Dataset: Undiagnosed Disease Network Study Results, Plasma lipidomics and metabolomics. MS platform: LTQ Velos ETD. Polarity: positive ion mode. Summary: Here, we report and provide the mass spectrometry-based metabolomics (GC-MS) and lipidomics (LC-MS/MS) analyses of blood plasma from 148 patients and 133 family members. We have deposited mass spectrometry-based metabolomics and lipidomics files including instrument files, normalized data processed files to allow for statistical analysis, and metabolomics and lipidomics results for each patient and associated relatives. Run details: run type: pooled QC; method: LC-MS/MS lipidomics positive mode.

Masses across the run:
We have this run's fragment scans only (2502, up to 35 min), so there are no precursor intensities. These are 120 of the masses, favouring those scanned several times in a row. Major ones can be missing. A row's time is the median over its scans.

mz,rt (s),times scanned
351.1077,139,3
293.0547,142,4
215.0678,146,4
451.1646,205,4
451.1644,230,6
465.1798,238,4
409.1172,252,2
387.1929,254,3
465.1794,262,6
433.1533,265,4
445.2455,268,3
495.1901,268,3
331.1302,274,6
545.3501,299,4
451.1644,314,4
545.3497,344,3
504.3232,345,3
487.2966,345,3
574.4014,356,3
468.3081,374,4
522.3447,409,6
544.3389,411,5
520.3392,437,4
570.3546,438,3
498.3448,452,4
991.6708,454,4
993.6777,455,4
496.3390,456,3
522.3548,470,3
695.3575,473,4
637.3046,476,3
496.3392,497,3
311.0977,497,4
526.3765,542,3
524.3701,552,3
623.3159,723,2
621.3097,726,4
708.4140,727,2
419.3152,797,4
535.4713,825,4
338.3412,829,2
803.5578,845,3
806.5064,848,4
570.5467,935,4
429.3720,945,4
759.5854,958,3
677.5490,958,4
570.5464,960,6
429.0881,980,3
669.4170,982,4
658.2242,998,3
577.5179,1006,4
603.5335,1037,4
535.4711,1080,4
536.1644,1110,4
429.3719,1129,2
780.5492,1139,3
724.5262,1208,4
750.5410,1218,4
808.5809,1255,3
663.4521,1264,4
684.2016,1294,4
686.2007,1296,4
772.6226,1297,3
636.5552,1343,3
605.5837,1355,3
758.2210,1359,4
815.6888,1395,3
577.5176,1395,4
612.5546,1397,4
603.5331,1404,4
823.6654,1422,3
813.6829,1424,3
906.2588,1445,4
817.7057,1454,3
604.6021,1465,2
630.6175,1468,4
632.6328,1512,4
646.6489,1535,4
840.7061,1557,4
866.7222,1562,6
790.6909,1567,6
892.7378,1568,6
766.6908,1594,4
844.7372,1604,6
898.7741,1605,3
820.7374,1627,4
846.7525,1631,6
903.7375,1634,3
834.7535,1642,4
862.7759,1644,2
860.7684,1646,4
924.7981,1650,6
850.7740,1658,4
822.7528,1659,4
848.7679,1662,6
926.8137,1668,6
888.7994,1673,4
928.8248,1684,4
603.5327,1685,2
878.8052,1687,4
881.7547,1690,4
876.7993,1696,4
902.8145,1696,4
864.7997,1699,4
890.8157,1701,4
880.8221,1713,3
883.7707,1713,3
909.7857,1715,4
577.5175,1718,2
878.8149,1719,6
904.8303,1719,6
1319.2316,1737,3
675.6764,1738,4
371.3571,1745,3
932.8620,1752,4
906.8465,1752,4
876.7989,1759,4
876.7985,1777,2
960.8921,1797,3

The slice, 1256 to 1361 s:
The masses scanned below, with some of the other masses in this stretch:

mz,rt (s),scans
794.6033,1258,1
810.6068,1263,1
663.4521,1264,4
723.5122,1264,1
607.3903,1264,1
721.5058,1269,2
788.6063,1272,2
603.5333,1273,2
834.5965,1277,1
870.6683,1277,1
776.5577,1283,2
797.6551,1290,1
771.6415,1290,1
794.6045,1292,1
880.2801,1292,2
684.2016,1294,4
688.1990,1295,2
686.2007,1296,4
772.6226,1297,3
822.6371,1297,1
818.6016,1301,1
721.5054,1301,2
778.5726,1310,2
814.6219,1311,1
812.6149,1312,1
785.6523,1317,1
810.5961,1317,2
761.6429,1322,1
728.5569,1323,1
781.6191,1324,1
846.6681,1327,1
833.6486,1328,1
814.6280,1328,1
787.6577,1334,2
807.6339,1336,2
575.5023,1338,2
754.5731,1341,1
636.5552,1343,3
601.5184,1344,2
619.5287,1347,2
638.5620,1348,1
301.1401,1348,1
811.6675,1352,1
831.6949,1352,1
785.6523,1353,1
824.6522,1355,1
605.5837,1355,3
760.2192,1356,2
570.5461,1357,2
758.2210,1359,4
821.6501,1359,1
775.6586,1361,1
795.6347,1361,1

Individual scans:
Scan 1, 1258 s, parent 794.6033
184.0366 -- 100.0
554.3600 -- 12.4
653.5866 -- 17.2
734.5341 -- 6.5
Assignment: A weak lead: PC 38:3, C46H86NO8P, [M+H-H2O]+. This scan alone may not settle the call.
Assigned peaks:
m/z 653.5866 C44H77O3+
m/z 554.3600 C30H53NO6P+
m/z 184.0366 C4H11NO5P+

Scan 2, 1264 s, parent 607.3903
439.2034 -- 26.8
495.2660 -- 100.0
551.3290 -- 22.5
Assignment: C38H56O4P+; most likely C38H55O4P as [M+H]+. No structure assigned. Likely class: Organic phosphoric acids and derivatives.
Chance of each structure for C38H55O4P [M+H]+:
CC(C)(C)c1ccc(OP(=O)(Oc2ccc(C(C)(C)C)cc2C(C)(C)C)Oc2ccc(C(C)(C)C)cc2C(C)(C)C)cc1 (in silico) (16%)
(2-tert-butylphenyl) bis(2,4-ditert-butylphenyl) phosphate, CC(C)(C)c1ccc(OP(=O)(Oc2ccccc2C(C)(C)C)Oc2ccc(C(C)(C)C)cc2C(C)(C)C)c(C(C)(C)C)c1 (4%)
not listed (80%)
Assigned peaks:
m/z 551.3290 C34H48O4P+ (loss of C4H8)
m/z 495.2660 C30H40O4P+
m/z 439.2034 C26H32O4P+

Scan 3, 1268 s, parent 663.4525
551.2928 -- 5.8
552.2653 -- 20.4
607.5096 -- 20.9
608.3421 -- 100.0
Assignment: The ion is C42H64O4P+. This scan alone may not settle the call. Much of the strong signal is not assigned to this ion.

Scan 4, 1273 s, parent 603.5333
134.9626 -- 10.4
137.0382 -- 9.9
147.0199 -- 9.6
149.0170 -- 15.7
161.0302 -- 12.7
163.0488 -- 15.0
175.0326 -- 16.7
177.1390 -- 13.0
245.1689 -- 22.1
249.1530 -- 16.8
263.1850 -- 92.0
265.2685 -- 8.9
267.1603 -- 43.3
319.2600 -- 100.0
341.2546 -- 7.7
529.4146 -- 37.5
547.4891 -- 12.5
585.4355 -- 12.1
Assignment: Best ion formula, uncertain: C39H71O4+. Much of the strong signal is not assigned to this ion.

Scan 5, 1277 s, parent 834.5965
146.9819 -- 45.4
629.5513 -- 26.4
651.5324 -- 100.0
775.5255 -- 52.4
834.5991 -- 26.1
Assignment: Best ion formula, uncertain: C46H86NNaO8P+. Likely class: Glycerophospholipids.
Assigned peaks:
m/z 834.5991 C46H86NNaO8P+ precursor
m/z 775.5255 C43H77NaO8P+ (loss of C3H9N)
m/z 629.5513 C41H73O4+
m/z 146.9819 C2H5NaO4P+

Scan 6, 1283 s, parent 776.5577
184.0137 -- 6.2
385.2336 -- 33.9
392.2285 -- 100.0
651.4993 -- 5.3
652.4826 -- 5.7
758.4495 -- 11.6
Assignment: The ion is C45H79NO7P+. This scan alone may not settle the call.

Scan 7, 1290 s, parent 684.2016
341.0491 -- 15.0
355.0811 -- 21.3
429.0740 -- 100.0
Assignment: Reads as siloxane background ion. This scan alone may not settle the call.

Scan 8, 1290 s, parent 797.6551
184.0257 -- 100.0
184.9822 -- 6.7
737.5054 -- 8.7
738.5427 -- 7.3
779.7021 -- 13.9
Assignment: Best ion formula, uncertain: C46H90N2O6P+. This scan alone may not settle the call.

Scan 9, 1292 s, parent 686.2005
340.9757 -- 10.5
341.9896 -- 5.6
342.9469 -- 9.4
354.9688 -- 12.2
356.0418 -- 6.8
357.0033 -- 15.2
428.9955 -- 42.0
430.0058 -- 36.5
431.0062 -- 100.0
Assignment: Reads as siloxane background ion. This scan alone may not settle the call.

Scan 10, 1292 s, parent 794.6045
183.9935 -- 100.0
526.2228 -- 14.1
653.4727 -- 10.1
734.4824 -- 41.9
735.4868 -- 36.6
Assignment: Best ion formula, uncertain: C44H86NNaO7P+. This ion alone may not settle the call.

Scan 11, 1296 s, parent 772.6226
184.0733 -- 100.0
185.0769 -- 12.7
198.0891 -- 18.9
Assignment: Lipid: PC O-36:2 (C44H86NO7P, [M+H]+).
Assigned peaks:
m/z 198.0891 C6H17NO4P+
m/z 184.0733 C5H15NO4P+

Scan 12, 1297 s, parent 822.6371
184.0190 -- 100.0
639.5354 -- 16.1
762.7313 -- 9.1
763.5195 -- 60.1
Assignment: Best ion formula, uncertain: C48H89NO7P+. This scan alone may not settle the call. Much of the strong signal is not assigned to this ion.

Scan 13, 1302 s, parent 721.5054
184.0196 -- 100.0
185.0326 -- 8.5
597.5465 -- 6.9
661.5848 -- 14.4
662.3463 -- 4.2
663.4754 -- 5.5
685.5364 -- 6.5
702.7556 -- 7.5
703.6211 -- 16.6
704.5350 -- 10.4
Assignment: Best ion formula, uncertain: C38H73O12+. This scan alone may not settle the call.

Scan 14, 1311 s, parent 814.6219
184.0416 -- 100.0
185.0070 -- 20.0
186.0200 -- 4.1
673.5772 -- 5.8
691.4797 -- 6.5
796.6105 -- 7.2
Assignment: Best ion formula, uncertain: C46H87NO8P+. What was isolated is the M+2 isotope of that ion.

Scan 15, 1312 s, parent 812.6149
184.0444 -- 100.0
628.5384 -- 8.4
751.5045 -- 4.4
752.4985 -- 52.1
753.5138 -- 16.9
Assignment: Best ion formula, uncertain: C46H87NO8P+.

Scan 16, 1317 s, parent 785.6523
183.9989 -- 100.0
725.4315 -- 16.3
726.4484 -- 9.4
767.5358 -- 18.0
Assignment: The ion is C45H90N2O6P+. This scan alone may not settle the call.

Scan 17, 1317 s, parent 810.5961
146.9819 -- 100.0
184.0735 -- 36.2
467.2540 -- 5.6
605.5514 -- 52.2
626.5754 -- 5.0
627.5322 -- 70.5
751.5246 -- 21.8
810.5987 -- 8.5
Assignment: The ion is C44H86NNaO8P+. This scan alone may not settle the call.
Assigned peaks:
m/z 810.5987 C44H86NNaO8P+ precursor
m/z 751.5246 C41H77NaO8P+ (loss of C3H9N)
m/z 605.5514 C39H73O4+
m/z 467.2540 C23H41NaO6P+
m/z 146.9819 C2H5NaO4P+

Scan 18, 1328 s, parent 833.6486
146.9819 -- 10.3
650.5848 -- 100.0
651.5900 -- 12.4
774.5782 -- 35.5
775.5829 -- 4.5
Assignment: C47H91N2NaO6P+; most likely C47H91N2O6P as [M+Na]+. No structure assigned. Likely class: Sphingolipids.
Assigned peaks:
m/z 774.5782 C44H82NNaO6P+ (loss of C3H9N)
m/z 146.9819 C2H5NaO4P+

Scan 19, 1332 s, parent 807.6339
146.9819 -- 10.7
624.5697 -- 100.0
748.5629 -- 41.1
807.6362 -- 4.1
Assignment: A weak lead: SM 40:2;O2, C45H89N2O6P, [M+Na]+.
Assigned peaks:
m/z 807.6362 C45H89N2NaO6P+ precursor
m/z 748.5629 C42H80NNaO6P+ (loss of C3H9N)
m/z 146.9819 C2H5NaO4P+

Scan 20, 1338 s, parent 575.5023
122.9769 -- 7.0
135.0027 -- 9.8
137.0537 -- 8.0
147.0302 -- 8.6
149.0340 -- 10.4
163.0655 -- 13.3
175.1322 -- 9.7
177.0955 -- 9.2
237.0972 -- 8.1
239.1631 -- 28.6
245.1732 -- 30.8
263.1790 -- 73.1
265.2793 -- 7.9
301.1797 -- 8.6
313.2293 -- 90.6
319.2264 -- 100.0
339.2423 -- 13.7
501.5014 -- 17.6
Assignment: Best ion formula, uncertain: C37H67O4+.
Assigned peaks:
m/z 501.5014 C35H65O+ (loss of C2H2O3)
m/z 319.2264 C20H31O3+
m/z 263.1790 C20H23+
m/z 239.1631 C14H23O3+
m/z 175.1322 C9H19O3+

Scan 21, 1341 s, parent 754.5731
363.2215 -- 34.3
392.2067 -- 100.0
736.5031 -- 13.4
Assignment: The ion is C43H81NO7P+. This scan alone may not settle the call.

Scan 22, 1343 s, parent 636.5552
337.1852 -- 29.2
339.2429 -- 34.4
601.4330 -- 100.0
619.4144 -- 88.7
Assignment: Best ion formula, uncertain: C39H74NO5+. This ion alone may not settle the call. Much of the strong signal is not assigned to this ion.

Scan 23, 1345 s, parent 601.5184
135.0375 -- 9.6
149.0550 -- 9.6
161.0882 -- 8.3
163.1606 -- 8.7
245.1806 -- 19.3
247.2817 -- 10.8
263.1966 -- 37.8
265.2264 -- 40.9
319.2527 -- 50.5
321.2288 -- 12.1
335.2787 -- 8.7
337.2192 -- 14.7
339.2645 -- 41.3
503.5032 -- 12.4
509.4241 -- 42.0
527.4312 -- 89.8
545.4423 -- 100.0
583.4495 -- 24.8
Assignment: Best ion formula, uncertain: C39H69O4+. This scan alone may not settle the call. Much of the strong signal is not assigned to this ion.

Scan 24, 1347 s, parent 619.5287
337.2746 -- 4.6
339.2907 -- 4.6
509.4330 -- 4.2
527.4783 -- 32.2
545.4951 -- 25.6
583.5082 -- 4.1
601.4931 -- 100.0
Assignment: The ion is C39H71O5+. This scan alone may not settle the call. Much of the strong signal is not assigned to this ion.

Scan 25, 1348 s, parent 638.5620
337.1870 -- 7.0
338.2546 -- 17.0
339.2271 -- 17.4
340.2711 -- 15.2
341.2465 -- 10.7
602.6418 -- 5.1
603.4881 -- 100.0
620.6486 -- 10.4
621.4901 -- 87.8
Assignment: Best ion formula, uncertain: C39H74NO5+. What was isolated is the M+2 isotope of that ion.

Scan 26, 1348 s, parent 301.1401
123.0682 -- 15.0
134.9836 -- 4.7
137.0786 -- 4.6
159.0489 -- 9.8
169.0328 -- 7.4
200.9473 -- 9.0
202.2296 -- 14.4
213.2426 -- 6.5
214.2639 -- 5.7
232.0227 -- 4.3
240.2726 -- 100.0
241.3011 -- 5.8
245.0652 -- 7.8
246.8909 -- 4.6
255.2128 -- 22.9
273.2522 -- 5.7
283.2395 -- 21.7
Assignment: The ion is C16H22NaO4+. This ion alone may not settle the call. Much of the strong signal is not assigned to this ion.

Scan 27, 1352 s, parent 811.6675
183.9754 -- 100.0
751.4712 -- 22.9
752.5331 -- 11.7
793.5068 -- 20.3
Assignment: Best ion formula, uncertain: C47H92N2O6P+. This scan alone may not settle the call.

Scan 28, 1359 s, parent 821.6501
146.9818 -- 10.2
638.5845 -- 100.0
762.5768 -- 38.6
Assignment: C46H91N2NaO6P+; most likely C46H91N2O6P as [M+Na]+. No structure assigned. Likely class: Sphingolipids.
Assigned peaks:
m/z 762.5768 C43H82NNaO6P+ (loss of C3H9N)
m/z 146.9818 C2H5NaO4P+

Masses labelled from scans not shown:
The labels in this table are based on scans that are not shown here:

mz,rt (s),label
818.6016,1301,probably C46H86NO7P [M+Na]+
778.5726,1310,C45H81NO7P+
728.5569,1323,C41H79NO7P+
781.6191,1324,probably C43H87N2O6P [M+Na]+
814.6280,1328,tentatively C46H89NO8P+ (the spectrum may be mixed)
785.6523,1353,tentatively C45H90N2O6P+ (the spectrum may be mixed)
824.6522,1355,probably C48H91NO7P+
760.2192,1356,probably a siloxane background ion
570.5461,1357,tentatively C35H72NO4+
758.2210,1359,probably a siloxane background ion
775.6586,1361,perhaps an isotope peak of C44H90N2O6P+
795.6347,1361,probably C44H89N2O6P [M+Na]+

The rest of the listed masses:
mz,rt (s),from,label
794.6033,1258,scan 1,"tentatively PC 38:3, C46H86NO8P [M+H-H2O]+"
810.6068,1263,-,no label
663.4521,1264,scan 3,probably C42H64O4P+ (the spectrum may be mixed)
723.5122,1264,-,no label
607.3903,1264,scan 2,probably C38H55O4P [M+H]+
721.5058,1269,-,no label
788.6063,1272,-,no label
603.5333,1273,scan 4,tentatively C39H71O4+ (the spectrum may be mixed)
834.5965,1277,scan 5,tentatively C46H86NNaO8P+
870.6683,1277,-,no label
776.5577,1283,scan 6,probably C45H79NO7P+
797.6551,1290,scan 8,tentatively C46H90N2O6P+
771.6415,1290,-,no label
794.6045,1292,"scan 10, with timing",probably [M+Na]+ of the molecule that gives 772.6226 (PC O-36:2)
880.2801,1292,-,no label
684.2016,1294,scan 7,probably a siloxane background ion
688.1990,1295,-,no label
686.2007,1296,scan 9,probably a siloxane background ion
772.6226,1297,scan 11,"PC O-36:2, C44H86NO7P [M+H]+"
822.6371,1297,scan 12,tentatively C48H89NO7P+ (the spectrum may be mixed)
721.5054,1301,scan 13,tentatively C38H73O12+
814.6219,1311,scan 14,perhaps an isotope peak of C46H87NO8P+
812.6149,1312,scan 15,tentatively C46H87NO8P+
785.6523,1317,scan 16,probably C45H90N2O6P+
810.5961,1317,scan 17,probably C44H86NNaO8P+
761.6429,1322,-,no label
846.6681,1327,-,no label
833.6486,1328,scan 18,probably C47H91N2O6P [M+Na]+
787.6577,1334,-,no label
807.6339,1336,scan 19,"tentatively SM 40:2;O2, C45H89N2O6P [M+Na]+"
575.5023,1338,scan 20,tentatively C37H67O4+
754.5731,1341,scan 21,probably C43H81NO7P+
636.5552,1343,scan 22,tentatively C39H74NO5+ (the spectrum may be mixed)
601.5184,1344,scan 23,tentatively C39H69O4+ (the spectrum may be mixed)
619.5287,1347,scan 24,probably C39H71O5+ (the spectrum may be mixed)
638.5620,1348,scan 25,perhaps an isotope peak of C39H74NO5+
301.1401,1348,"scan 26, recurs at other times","probably C16H22NaO4+ (the spectrum may be mixed) (perhaps background, or a peak's tail)"
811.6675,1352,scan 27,tentatively C47H92N2O6P+
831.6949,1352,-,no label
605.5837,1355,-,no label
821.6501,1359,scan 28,probably C46H91N2O6P [M+Na]+

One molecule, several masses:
- At 1297 s, 2 masses probably come from one molecule, PC O-36:2 (C44H86NO7P): 772.6226 [M+H]+ and 794.6045 [M+Na]+.